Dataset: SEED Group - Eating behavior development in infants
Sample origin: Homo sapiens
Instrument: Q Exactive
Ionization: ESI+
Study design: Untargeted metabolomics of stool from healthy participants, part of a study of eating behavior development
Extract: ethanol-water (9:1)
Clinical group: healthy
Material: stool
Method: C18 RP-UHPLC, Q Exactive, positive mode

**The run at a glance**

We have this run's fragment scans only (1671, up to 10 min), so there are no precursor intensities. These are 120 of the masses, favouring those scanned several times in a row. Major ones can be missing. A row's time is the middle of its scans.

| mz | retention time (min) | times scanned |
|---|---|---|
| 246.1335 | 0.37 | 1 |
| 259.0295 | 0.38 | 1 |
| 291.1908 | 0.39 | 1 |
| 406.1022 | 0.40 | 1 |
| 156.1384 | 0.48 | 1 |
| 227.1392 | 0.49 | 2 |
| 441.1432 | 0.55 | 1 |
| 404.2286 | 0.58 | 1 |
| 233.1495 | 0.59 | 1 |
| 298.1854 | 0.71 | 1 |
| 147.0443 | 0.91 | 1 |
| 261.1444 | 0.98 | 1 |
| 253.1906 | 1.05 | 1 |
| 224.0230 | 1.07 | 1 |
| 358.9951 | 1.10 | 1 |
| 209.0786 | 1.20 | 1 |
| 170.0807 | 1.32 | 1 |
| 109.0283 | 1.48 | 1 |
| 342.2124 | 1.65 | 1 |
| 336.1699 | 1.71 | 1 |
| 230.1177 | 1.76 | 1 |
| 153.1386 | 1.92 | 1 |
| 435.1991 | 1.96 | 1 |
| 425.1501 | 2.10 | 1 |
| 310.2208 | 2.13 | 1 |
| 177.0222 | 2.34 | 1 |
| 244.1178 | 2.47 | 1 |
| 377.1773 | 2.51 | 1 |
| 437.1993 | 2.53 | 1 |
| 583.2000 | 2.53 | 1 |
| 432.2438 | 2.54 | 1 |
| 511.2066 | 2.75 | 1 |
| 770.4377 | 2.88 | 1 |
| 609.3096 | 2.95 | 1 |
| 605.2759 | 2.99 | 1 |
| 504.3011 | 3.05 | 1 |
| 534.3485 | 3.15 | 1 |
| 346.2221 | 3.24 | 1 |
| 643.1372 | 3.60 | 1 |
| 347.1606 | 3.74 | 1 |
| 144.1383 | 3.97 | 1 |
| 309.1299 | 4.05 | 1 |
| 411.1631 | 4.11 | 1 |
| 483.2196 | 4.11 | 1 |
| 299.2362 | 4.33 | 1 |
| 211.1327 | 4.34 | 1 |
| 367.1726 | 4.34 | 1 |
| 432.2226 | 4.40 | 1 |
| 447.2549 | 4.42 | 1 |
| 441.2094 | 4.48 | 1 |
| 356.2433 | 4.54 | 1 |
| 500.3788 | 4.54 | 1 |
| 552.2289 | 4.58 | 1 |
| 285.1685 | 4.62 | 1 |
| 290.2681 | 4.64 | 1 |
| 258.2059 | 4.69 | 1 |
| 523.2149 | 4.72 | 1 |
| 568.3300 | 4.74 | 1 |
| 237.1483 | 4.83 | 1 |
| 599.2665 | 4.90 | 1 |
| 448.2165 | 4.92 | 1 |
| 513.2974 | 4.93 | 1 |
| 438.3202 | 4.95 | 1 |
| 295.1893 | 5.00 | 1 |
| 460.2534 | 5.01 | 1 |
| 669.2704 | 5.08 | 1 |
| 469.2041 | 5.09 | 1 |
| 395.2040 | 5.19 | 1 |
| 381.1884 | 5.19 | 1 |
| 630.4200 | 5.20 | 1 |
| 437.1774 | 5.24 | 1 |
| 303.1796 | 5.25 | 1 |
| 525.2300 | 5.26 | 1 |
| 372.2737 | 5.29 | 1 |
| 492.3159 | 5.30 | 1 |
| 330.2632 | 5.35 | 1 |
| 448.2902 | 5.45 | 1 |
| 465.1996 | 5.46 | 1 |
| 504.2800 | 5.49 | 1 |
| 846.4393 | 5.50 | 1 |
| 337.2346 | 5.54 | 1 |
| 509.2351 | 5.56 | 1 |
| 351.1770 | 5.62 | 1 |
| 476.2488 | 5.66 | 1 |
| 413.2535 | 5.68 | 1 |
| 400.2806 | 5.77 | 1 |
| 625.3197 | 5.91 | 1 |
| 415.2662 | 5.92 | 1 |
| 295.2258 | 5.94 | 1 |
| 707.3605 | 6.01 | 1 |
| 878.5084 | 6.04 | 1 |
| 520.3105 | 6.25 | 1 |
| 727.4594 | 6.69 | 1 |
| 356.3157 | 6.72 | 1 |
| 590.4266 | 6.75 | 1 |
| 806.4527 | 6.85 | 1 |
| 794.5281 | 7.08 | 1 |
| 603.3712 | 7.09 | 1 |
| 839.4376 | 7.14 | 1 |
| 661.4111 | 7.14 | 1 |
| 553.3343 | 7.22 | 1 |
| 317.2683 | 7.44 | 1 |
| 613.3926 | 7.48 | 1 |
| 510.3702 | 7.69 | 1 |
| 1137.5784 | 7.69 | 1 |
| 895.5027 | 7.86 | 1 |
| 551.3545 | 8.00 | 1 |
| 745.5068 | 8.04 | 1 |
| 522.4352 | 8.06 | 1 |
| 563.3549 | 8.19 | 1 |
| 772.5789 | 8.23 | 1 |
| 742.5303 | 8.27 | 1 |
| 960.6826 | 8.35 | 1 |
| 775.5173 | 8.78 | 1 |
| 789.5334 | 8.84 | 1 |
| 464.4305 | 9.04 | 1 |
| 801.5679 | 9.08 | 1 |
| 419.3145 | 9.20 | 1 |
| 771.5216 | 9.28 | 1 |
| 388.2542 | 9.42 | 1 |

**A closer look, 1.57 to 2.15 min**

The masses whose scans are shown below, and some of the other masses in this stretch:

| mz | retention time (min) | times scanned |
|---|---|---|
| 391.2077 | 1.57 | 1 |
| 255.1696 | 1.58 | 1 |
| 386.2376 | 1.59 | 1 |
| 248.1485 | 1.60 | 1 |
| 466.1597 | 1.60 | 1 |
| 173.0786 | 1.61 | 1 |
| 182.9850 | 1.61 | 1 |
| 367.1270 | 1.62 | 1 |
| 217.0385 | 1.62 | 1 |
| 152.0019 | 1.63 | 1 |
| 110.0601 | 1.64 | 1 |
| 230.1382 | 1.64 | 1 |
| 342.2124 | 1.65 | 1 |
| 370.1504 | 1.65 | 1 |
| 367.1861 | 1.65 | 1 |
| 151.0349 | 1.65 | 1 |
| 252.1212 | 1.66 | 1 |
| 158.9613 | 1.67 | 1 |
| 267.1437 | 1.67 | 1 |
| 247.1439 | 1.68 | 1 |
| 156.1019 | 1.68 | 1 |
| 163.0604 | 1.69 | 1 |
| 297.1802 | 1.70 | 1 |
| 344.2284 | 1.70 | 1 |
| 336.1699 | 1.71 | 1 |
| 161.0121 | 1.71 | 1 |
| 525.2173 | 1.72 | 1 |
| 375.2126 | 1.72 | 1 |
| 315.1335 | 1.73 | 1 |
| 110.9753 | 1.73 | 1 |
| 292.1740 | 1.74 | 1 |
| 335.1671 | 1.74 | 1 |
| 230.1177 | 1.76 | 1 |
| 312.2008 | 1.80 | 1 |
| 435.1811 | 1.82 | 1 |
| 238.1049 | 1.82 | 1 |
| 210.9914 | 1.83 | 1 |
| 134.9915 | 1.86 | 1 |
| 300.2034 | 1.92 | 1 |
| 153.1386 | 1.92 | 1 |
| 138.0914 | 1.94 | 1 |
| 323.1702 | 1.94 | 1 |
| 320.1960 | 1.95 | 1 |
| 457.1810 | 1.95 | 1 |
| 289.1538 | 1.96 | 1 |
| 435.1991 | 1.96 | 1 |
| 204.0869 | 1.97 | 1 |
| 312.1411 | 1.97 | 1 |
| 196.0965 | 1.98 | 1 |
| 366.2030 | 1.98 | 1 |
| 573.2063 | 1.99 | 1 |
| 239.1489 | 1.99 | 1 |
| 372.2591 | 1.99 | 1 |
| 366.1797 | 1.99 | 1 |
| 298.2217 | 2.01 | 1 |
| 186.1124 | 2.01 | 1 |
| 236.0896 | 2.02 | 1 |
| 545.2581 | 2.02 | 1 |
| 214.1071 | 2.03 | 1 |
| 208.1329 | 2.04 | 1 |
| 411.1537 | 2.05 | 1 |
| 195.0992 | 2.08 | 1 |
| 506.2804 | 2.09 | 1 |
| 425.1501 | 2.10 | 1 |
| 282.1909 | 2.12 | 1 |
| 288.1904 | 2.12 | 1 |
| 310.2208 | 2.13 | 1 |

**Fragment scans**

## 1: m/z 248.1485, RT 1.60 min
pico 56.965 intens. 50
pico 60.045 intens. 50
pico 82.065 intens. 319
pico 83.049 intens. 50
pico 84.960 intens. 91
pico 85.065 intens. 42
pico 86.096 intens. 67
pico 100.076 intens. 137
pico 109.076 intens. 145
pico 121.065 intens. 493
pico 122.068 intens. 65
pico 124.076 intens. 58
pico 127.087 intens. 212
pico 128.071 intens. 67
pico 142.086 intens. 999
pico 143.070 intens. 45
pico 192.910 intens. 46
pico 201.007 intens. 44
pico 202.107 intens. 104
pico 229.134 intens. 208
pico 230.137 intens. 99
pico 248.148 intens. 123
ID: C11H22NO5+; most likely C11H21NO5 as [M+H]+. No structure assigned. Confidence 0.83.
Peaks:
  m/z 60.045 C2H6NO+
  m/z 82.065 C5H8N+
  m/z 83.049 C5H7O+
  m/z 85.065 C5H9O+
  m/z 86.096 C5H12N+
  m/z 100.076 C5H10NO+
  m/z 121.065 C8H9O+
  m/z 124.076 C7H10NO+
  m/z 128.071 C6H10NO2+
  m/z 142.086 C7H12NO2+
  m/z 143.070 C7H11O3+
  m/z 202.107 C9H16NO4+ (C2H6O lost)
  m/z 248.148 precursor

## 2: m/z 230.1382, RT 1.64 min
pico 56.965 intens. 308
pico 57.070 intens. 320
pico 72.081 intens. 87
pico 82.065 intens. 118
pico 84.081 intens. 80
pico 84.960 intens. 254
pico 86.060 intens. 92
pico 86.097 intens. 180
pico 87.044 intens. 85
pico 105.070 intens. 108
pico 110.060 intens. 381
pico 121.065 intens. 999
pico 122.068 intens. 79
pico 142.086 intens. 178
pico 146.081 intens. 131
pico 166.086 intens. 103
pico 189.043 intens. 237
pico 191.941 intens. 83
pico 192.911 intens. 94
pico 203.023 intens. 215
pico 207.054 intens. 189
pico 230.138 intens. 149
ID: Appears at about the same time as scan 1, and together they fit one molecule, C11H21NO5, as [M+H]+ there and [M+H-H2O]+ here. So this ion is probably C11H20NO4+.
Peaks:
  m/z 57.070 C4H9+
  m/z 72.081 C4H10N+
  m/z 82.065 C5H8N+
  m/z 84.081 C5H10N+
  m/z 86.060 C4H8NO+
  m/z 86.097 C5H12N+
  m/z 87.044 C4H7O2+
  m/z 105.070 C8H9+
  m/z 110.060 C6H8NO+
  m/z 121.065 C8H9O+
  m/z 142.086 C7H12NO2+ (C4H8O2 lost)
  m/z 146.081 C6H12NO3+ (C5H8O lost)
  m/z 166.086 C9H12NO2+
  m/z 230.138 precursor

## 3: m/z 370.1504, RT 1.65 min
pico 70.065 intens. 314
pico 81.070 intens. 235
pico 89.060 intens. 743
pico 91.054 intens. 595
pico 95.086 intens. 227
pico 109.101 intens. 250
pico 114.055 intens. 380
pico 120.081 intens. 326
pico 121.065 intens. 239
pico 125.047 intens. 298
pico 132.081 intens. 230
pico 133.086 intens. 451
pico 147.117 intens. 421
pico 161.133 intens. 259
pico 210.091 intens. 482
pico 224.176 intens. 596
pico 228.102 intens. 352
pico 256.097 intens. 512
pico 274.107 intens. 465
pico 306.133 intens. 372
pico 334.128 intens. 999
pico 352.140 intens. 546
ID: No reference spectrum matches. Ranked ion formulas (unconfirmed): C17H24NO8+ 0.60. Assuming C17H24NO8+: assigned product ions: 352.140 C17H22NO7+, 334.128 C17H20NO6+, 306.133 C16H20NO5+, 274.107 C15H16NO4+, 256.097 C15H14NO3+, 228.102 C14H14NO2+, 210.091 C14H12NO+, 161.133 C12H17+, 147.117 C11H15+, 132.081 C9H10N+, 121.065 C8H9O+, 120.081 C8H10N+, 114.055 C5H8NO2+, 109.101 C8H13+, 95.086 C7H11+, 91.054 C7H7+, 89.060 C4H9O2+, 81.070 C6H9+, 70.065 C4H8N+. Precursor loses H2O to 352.140.

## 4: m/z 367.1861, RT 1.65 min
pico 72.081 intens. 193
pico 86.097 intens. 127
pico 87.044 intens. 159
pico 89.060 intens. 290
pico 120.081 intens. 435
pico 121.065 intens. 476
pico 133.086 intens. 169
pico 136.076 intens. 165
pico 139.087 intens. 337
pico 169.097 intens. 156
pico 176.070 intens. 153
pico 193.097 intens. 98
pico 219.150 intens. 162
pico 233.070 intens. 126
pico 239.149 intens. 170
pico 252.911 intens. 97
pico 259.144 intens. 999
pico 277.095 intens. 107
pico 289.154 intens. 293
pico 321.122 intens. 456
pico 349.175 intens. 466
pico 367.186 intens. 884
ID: C18H27N2O6+; most likely C18H26N2O6 as [M+H]+. No structure assigned. Confidence 0.77.
Peaks:
  m/z 72.081 C4H10N+
  m/z 86.097 C5H12N+
  m/z 87.044 C4H7O2+
  m/z 89.060 C4H9O2+
  m/z 120.081 C8H10N+
  m/z 121.065 C8H9O+
  m/z 136.076 C8H10NO+
  m/z 139.087 C7H11N2O+
  m/z 169.097 C8H13N2O2+
  m/z 176.070 C10H10NO2+
  m/z 193.097 C10H13N2O2+
  m/z 219.150 C13H19N2O+
  m/z 239.149 C10H23O6+
  m/z 259.144 C15H19N2O2+
  m/z 277.095 C14H15NO5+•
  m/z 289.154 C16H21N2O3+ (C2H6O3 lost)
  m/z 321.122 C16H19NO6+•
  m/z 349.175 C18H25N2O5+ (H2O lost)
  m/z 367.186 precursor

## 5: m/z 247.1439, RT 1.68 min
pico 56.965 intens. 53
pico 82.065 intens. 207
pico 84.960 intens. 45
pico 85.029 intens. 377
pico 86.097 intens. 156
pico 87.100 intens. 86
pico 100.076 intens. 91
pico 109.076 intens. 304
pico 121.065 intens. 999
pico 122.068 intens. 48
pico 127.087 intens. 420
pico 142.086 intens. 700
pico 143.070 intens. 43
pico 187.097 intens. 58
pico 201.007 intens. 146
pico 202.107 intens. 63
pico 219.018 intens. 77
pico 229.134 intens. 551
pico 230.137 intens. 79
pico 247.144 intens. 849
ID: Best ion formula, uncertain: C14H19N2O2+. Confidence 0.80.
Peaks:
  m/z 82.065 C5H8N+
  m/z 85.029 C4H5O2+
  m/z 86.097 C5H12N+
  m/z 100.076 C5H10NO+
  m/z 109.076 C6H9N2+
  m/z 121.065 C8H9O+
  m/z 127.087 C6H11N2O+
  m/z 142.086 C7H12NO2+
  m/z 229.134 C14H17N2O+ (H2O lost)
  m/z 247.144 precursor

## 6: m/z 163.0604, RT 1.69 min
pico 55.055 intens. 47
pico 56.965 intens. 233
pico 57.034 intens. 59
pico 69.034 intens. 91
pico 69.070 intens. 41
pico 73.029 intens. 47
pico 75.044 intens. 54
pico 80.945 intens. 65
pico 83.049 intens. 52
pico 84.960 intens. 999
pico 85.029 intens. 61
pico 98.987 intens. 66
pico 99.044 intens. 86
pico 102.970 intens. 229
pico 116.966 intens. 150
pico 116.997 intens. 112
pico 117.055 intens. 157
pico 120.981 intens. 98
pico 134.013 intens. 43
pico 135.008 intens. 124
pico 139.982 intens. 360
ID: Best ion formula, uncertain: C6H11O5+. This ion alone may not settle the call. Some main peaks are unassigned, so the spectrum may be mixed.

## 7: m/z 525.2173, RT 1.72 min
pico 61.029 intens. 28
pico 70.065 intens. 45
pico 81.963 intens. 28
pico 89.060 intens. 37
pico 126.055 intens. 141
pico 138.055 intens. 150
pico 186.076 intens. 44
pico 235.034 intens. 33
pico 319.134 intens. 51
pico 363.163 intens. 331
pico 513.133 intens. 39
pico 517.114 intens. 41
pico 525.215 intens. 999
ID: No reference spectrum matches. Formula: undetermined. Low-mass fragments fit 138.055 C7H8NO2+, 126.055 C6H8NO2+, 89.060 C4H9O2+, 70.065 C4H8N+, 61.029 C2H5O2+.

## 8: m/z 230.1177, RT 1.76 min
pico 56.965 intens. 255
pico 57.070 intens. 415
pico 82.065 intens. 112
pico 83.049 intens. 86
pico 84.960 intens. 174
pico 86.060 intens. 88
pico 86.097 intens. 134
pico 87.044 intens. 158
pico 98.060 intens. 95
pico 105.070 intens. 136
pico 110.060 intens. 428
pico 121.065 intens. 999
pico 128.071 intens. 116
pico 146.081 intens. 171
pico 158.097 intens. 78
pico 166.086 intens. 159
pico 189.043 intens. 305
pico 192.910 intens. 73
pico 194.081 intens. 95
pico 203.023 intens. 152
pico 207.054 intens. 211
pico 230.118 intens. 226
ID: Best ion formula, uncertain: C14H16NO2+. Confidence 0.59.
Peaks:
  m/z 57.070 C4H9+
  m/z 82.065 C5H8N+
  m/z 83.049 C5H7O+
  m/z 86.060 C4H8NO+
  m/z 87.044 C4H7O2+
  m/z 98.060 C5H8NO+
  m/z 105.070 C8H9+
  m/z 110.060 C6H8NO+
  m/z 121.065 C8H9O+
  m/z 128.071 C6H10NO2+
  m/z 158.097 C11H12N+ (C3H4O2 lost)
  m/z 166.086 C9H12NO2+ (C5H4 lost)
  m/z 230.118 precursor

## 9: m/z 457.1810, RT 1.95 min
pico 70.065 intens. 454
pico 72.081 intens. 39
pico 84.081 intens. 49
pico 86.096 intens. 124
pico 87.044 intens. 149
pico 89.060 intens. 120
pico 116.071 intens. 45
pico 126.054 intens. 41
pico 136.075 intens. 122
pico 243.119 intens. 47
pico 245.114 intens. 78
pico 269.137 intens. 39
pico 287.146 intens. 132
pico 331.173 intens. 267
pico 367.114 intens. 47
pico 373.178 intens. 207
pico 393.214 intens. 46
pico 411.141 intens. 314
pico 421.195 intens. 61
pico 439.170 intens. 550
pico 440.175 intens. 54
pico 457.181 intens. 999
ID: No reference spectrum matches. Ranked ion formulas (unconfirmed): C20H29N2O10+ 0.69. Top candidate: [M+H]+ of C20H28N2O10. Assuming C20H29N2O10+: fragments: 439.170 C20H27N2O9+, 411.141 C18H23N2O9+, 367.114 C16H19N2O8+, 287.146 C9H23N2O8+, 245.114 C10H17N2O5+, 243.119 C7H19N2O7+, 136.075 C8H10NO+, 126.054 C6H8NO2+, 116.071 C5H10NO2+, 89.060 C4H9O2+, 87.044 C4H7O2+, 86.096 C5H12N+, 84.081 C5H10N+, 72.081 C4H10N+, 70.065 C4H8N+. Precursor loses H2O to 439.170, C2H6O to 411.141.

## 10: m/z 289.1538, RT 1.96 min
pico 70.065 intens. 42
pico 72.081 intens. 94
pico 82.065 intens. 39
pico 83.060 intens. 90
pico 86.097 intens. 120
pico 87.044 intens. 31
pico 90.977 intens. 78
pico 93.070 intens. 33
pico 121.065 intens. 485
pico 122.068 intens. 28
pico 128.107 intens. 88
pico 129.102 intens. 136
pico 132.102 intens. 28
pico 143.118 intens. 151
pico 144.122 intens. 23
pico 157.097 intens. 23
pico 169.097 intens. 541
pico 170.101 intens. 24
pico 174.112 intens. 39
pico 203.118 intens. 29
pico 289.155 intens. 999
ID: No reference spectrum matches. Ranked ion formulas (unconfirmed): C16H21N2O3+ 0.54. Top candidate: [M+H]+ of C16H20N2O3. Assuming C16H21N2O3+: assigned product ions: 203.118 C12H15N2O+, 174.112 C8H16NO3+, 169.097 C8H13N2O2+, 157.097 C7H13N2O2+, 143.118 C7H15N2O+, 132.102 C6H14NO2+, 129.102 C6H13N2O+, 128.107 C7H14NO+, 121.065 C8H9O+, 93.070 C7H9+, 87.044 C4H7O2+, 86.097 C5H12N+, 83.060 C4H7N2+, 82.065 C5H8N+, 72.081 C4H10N+, 70.065 C4H8N+.

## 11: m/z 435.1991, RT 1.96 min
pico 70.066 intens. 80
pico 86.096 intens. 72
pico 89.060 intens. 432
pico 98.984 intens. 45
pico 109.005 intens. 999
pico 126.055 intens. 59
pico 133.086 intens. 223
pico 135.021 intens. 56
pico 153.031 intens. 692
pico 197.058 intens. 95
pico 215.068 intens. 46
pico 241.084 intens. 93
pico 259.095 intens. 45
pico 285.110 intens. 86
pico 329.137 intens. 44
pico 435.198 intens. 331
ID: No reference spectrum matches. Formula: undetermined. Low-mass fragments fit 126.055 C6H8NO2+, 89.060 C4H9O2+, 86.096 C5H12N+, 70.066 C4H8N+. Commonly read as 89.060 (polyethylene glycol unit), though other structures fit.

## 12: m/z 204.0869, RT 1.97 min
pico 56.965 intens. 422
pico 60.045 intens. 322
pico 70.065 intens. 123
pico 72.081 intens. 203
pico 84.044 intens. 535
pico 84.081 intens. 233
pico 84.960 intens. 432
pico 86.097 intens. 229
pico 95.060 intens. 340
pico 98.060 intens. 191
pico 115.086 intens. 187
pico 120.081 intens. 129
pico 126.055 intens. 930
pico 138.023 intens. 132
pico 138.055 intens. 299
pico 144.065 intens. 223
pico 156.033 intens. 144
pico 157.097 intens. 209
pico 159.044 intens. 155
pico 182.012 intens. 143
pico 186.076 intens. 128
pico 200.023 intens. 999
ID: The ion is C8H14NO5+.

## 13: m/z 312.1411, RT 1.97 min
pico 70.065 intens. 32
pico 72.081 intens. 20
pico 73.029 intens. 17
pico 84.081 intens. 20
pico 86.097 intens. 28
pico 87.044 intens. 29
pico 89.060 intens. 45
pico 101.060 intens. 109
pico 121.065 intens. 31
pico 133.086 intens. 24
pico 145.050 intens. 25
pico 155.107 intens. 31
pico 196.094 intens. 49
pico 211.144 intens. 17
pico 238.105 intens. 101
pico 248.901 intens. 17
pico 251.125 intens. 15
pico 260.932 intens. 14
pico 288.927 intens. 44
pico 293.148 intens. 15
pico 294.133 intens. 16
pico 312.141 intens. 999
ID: Best ion formula, uncertain: C13H23NNaO6+. Confidence 0.58.
Peaks:
  m/z 70.065 C4H8N+
  m/z 72.081 C4H10N+
  m/z 73.029 C3H5O2+
  m/z 84.081 C5H10N+
  m/z 86.097 C5H12N+
  m/z 87.044 C4H7O2+
  m/z 89.060 C4H9O2+
  m/z 101.060 C5H9O2+
  m/z 121.065 C8H9O+
  m/z 145.050 C6H9O4+
  m/z 155.107 C9H15O2+
  m/z 196.094 C8H15NNaO3+
  m/z 238.105 C10H17NNaO4+ (C3H6O2 lost)
  m/z 251.125 C12H20NaO4+ (CH3NO2 lost)
  m/z 294.133 C13H21NNaO5+ (H2O lost)
  m/z 312.141 precursor

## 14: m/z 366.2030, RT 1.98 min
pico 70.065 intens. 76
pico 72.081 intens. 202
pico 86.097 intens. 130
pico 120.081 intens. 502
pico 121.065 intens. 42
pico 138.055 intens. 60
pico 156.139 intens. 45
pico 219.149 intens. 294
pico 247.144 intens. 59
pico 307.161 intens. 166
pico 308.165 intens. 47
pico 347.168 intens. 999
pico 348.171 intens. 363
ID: C18H28N3O5+; most likely C18H27N3O5 as [M+H]+. No structure assigned.

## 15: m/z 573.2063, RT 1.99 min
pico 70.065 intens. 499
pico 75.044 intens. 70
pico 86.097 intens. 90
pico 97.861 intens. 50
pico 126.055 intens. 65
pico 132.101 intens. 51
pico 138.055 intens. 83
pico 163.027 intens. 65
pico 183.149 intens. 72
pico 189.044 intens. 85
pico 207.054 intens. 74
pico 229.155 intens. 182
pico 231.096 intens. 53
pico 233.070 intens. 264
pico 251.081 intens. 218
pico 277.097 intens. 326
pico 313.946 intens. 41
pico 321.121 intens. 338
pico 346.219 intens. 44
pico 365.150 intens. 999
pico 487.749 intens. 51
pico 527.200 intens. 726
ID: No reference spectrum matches. Ranked ion formulas (unconfirmed): C28H33N2O11+ 0.50. Assuming C28H33N2O11+: assigned product ions: 527.200 C27H31N2O9+, 365.150 C21H21N2O4+, 277.097 C17H13N2O2+, 251.081 C15H11N2O2+, 233.070 C15H9N2O+, 231.096 C9H15N2O5+, 229.155 C11H21N2O3+, 207.054 C13H7N2O+, 183.149 C10H19N2O+, 138.055 C7H8NO2+, 132.101 C6H14NO2+, 126.055 C6H8NO2+, 86.097 C5H12N+, 75.044 C3H7O2+, 70.065 C4H8N+. Precursor loses CH2O2 to 527.200.

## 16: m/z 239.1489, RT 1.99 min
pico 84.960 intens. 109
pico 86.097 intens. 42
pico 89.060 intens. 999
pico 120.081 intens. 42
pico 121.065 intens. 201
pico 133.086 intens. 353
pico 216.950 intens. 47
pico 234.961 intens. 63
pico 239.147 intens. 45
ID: [M+H]+ of C10H22O6, probably pentaethylene glycol, OCCOCCOCCOCCOCCO. Confidence 0.83. Class: Organooxygen compounds.
Peaks:
  m/z 89.060 C4H9O2+ from *CCOCCO
  m/z 121.065 C8H9O+
  m/z 239.147 precursor
Ranked candidates for C10H22O6 [M+H]+:
  0.83 pentaethylene glycol, OCCOCCOCCOCCOCCO
  0.17 other

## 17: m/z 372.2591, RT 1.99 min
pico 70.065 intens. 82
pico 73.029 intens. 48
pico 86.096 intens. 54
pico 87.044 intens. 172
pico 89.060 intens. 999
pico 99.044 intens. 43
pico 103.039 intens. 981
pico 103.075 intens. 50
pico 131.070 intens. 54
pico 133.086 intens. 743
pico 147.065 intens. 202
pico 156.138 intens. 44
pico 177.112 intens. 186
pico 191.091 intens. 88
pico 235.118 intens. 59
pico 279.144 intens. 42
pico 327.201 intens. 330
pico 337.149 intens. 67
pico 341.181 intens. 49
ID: C16H38NO8+; most likely C16H34O8 as [M+NH4]+. No structure assigned. Confidence 0.82.
Peaks:
  m/z 73.029 C3H5O2+
  m/z 87.044 C4H7O2+
  m/z 89.060 C4H9O2+
  m/z 99.044 C5H7O2+
  m/z 103.039 C4H7O3+
  m/z 103.075 C5H11O2+
  m/z 131.070 C6H11O3+
  m/z 147.065 C6H11O4+
  m/z 156.138 C9H18NO+
  m/z 177.112 C8H17O4+
  m/z 191.091 C8H15O5+
  m/z 327.201 C14H31O8+ (C2H7N lost)
Ranked candidates for C16H34O8 [M+NH4]+:
  0.13 CCOCCOCCOCCOCCOCCOCCOCCO
  0.87 other

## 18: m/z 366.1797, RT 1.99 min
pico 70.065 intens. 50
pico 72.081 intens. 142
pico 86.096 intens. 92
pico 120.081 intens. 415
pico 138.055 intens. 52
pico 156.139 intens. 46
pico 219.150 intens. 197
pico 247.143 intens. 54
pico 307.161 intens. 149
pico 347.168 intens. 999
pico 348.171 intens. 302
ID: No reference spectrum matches. Formula: undetermined. Low-mass fragments fit 138.055 C7H8NO2+, 120.081 C8H10N+, 86.096 C5H12N+, 72.081 C4H10N+, 70.065 C4H8N+. Commonly read as 120.081 (phenylalanine immonium), though other structures fit.

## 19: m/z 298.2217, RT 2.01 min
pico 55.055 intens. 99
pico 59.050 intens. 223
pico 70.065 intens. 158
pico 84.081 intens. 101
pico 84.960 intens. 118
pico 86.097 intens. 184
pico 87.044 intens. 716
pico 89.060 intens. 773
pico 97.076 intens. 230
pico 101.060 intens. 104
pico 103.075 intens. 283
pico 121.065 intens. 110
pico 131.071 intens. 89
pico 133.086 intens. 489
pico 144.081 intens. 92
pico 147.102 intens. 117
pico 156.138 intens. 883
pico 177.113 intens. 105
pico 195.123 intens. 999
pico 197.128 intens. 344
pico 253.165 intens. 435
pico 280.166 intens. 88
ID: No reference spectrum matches. Formula: undetermined. Precursor loses C2H7N to 253.165. Low-mass fragments fit 156.138 C9H18NO+, 97.076 C5H9N2+, 89.060 C4H9O2+, 87.044 C4H7O2+, 86.097 C5H12N+, 84.081 C5H10N+, 70.065 C4H8N+, 59.050 C3H7O+, 55.055 C4H7+. Commonly read as 89.060 (polyethylene glycol unit), 86.097 (leucine or isoleucine immonium), 70.065 (proline immonium), though other structures fit.

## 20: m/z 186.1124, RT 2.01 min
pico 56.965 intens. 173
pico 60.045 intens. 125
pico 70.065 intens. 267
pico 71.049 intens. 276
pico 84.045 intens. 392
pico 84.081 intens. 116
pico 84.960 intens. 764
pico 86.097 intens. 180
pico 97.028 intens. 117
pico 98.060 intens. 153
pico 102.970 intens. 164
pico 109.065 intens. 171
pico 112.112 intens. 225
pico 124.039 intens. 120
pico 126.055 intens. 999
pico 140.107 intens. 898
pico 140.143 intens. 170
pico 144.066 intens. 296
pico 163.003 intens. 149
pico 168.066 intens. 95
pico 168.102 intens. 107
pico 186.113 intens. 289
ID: C9H16NO3+; most likely C9H15NO3 as [M+H]+. No structure assigned. Confidence 0.89.
Peaks:
  m/z 60.045 C2H6NO+
  m/z 70.065 C4H8N+
  m/z 71.049 C4H7O+
  m/z 84.045 C4H6NO+
  m/z 84.081 C5H10N+
  m/z 86.097 C5H12N+
  m/z 97.028 C5H5O2+ (C4H11NO lost)
  m/z 98.060 C5H8NO+ (C4H8O2 lost)
  m/z 109.065 C7H9O+ (C2H7NO2 lost)
  m/z 112.112 C7H14N+ (C2H2O3 lost)
  m/z 124.039 C6H6NO2+
  m/z 126.055 C6H8NO2+ (C3H8O lost)
  m/z 140.107 C8H14NO+ (CH2O2 lost)
  m/z 144.066 C6H10NO3+ (C3H6 lost)
  m/z 168.102 C9H14NO2+ (H2O lost)
  m/z 186.113 precursor

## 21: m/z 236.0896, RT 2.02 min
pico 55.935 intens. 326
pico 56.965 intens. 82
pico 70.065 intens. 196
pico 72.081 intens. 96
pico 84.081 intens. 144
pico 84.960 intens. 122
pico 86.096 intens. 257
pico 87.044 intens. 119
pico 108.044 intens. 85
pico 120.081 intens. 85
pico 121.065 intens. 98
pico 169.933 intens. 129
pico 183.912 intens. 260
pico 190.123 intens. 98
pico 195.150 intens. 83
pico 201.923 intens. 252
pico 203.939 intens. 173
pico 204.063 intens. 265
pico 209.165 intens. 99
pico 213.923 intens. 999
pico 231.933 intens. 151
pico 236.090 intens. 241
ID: Best ion formula, uncertain: C10H15NNaO4+. This ion alone may not settle the call. Some main peaks are unassigned, so the spectrum may be mixed.

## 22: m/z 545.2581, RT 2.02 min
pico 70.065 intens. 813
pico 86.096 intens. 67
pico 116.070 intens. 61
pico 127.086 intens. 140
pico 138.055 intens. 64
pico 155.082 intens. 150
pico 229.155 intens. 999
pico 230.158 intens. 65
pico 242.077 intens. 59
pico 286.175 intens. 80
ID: Best ion formula, uncertain: C22H37N6O10+. Confidence 0.66.
Peaks:
  m/z 70.065 C4H8N+
  m/z 86.096 C5H12N+
  m/z 116.070 C5H10NO2+
  m/z 127.086 C6H11N2O+
  m/z 138.055 C7H8NO2+
  m/z 155.082 C7H11N2O2+
  m/z 229.155 C11H21N2O3+
  m/z 242.077 C9H12N3O5+
  m/z 286.175 C13H24N3O4+

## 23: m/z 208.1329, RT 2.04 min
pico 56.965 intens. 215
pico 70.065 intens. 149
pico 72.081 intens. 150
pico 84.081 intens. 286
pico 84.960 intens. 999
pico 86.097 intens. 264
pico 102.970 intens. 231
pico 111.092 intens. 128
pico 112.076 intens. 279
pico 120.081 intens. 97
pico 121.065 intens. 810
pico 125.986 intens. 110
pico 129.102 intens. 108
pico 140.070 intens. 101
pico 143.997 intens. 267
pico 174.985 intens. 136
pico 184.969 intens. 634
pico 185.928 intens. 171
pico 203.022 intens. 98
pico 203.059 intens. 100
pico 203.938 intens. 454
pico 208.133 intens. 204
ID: The ion is C12H18NO2+. Some main peaks are unassigned, so the spectrum may be mixed.

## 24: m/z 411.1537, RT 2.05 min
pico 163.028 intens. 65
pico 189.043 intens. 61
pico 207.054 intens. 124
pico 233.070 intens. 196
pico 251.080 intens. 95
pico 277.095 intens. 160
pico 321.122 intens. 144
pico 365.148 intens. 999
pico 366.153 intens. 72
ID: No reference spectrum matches. Ranked ion formulas (unconfirmed): C14H27N4O8S+ 0.18. Precursor loses CH2O2 to 365.148.

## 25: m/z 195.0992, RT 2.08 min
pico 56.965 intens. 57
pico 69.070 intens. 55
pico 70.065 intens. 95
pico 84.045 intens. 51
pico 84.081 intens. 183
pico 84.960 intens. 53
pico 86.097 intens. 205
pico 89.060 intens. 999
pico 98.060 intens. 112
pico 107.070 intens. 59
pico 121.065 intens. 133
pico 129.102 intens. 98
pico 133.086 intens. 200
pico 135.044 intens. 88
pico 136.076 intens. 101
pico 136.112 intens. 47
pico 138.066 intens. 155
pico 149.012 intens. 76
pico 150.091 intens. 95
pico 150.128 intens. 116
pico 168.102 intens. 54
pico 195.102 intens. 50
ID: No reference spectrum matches. Formula: undetermined. Low-mass fragments fit 150.091 C9H12NO+, 138.066 C6H8N3O+, 136.076 C8H10NO+, 129.102 C6H13N2O+, 121.065 C8H9O+, 107.070 C4H11O3+, 89.060 C4H9O2+, 86.097 C5H12N+, 84.081 C5H10N+, 70.065 C4H8N+, 69.070 C5H9+. Commonly read as 89.060 (polyethylene glycol unit), 86.097 (leucine or isoleucine immonium), 84.081 (lysine or pipecolate immonium), though other structures fit.

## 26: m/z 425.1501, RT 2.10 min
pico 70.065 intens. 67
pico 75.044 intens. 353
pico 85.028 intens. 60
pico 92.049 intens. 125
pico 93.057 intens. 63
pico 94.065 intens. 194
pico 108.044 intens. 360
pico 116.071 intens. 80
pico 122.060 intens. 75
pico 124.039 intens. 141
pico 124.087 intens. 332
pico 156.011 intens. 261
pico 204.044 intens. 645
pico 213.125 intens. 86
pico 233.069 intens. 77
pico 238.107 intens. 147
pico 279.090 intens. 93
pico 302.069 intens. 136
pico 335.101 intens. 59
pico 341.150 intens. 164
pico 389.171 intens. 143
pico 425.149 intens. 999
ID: C18H25N4O6S+; most likely C18H24N4O6S as [M+H]+. No structure assigned. Confidence 0.89.
Peaks:
  m/z 70.065 C4H8N+
  m/z 75.044 C3H7O2+
  m/z 85.028 C4H5O2+
  m/z 92.049 C6H6N+
  m/z 94.065 C6H8N+
  m/z 108.044 C6H6NO+
  m/z 116.071 C5H10NO2+
  m/z 122.060 C7H8NO+
  m/z 124.039 C6H6NO2+
  m/z 124.087 C6H10N3+
  m/z 156.011 C6H6NO2S+
  m/z 233.069 C7H13N4O3S+
  m/z 238.107 C12H16NO4+
  m/z 279.090 C12H15N4O2S+
  m/z 302.069 C12H16NO6S+
  m/z 335.101 C11H19N4O6S+ (C7H6 lost)
  m/z 425.149 precursor
Ranked candidates for C18H24N4O6S [M+H]+:
  0.21 Cc1cc(C)nc(NS(=O)(=O)c2ccc(NC3OC(C)C(O)C(O)C3O)cc2)n1 (in silico)
  0.79 other

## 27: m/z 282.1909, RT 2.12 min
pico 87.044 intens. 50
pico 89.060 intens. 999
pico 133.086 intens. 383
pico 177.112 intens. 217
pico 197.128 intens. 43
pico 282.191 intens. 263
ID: [M+NH4]+ of C12H24O6, probably 18-Crown-6, C1COCCOCCOCCOCCOCCO1. Confidence 0.79. Class: Organooxygen compounds.
Peaks:
  m/z 87.044 C4H7O2+
  m/z 89.060 C4H9O2+
  m/z 177.112 C8H17O4+
  m/z 282.191 precursor
Ranked candidates for C12H24O6 [M+NH4]+:
  0.79 18-Crown-6, C1COCCOCCOCCOCCOCCO1
  0.21 other

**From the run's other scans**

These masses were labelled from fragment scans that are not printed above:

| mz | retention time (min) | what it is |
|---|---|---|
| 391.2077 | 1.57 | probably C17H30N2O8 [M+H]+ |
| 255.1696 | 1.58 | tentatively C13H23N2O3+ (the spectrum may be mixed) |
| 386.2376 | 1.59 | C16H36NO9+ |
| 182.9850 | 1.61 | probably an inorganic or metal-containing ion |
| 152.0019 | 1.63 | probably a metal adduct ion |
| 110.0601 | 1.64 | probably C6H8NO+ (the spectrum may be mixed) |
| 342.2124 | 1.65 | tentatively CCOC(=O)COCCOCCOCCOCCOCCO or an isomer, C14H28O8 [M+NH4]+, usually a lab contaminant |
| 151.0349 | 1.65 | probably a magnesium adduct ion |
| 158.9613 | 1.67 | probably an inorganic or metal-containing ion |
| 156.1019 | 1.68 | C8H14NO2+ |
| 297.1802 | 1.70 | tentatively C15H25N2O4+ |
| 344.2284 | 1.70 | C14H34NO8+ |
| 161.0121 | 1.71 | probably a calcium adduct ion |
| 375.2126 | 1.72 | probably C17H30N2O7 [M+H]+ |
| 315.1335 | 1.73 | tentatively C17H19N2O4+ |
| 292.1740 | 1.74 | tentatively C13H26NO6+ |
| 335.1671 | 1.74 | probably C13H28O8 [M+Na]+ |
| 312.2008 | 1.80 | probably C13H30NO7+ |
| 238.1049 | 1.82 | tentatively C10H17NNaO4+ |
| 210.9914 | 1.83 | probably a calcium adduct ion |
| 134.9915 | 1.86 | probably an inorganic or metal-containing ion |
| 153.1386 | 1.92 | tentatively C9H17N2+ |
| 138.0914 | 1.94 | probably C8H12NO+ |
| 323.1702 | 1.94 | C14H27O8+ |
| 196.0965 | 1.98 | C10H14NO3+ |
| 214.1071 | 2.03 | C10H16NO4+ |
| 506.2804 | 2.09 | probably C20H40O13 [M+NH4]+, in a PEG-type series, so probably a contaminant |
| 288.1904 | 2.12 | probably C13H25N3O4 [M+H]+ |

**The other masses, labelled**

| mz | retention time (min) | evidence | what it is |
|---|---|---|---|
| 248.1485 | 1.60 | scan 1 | probably C11H21NO5 [M+H]+ |
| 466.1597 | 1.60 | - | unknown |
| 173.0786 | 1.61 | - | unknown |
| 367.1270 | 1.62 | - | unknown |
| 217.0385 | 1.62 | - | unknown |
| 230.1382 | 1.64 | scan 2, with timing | probably [M+H-H2O]+ of the molecule that gives 248.1485 (C11H21NO5) |
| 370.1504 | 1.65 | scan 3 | unknown |
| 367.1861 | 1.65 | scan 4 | probably C18H26N2O6 [M+H]+ |
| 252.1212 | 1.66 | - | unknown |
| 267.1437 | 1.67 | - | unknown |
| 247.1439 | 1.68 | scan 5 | tentatively C14H19N2O2+ |
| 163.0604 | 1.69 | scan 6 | tentatively C6H11O5+ (the spectrum may be mixed) |
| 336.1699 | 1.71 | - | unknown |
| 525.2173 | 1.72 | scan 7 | unknown |
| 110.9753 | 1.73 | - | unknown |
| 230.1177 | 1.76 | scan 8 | tentatively C14H16NO2+ |
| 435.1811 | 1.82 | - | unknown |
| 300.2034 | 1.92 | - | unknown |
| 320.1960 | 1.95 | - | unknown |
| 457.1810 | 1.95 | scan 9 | unknown |
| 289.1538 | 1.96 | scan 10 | unknown |
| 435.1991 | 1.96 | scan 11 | unknown |
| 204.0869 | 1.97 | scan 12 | probably C8H14NO5+ |
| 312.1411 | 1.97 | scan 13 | tentatively C13H23NNaO6+ |
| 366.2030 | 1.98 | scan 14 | probably C18H27N3O5 [M+H]+ |
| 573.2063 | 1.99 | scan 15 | unknown |
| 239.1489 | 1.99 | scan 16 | likely pentaethylene glycol, C10H22O6 [M+H]+, usually a lab contaminant |
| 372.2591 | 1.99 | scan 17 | probably C16H34O8 [M+NH4]+ |
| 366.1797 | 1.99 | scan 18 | unknown |
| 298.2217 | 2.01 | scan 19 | unknown |
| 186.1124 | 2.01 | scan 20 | probably C9H15NO3 [M+H]+ |
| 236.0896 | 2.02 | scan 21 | tentatively C10H15NNaO4+ (the spectrum may be mixed) |
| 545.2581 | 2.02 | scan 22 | tentatively C22H37N6O10+ |
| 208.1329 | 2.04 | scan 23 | probably C12H18NO2+ (the spectrum may be mixed) |
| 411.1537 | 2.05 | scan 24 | unknown |
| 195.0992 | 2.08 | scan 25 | unknown |
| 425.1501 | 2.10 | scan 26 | probably C18H24N4O6S [M+H]+ |
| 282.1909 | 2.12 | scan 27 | likely 18-Crown-6, C12H24O6 [M+NH4]+, usually a lab contaminant |
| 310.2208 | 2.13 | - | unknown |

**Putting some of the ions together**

- At 1.60 min, 2 masses probably come from one molecule, C11H21NO5: 248.1485 [M+H]+ and 230.1382 [M+H-H2O]+.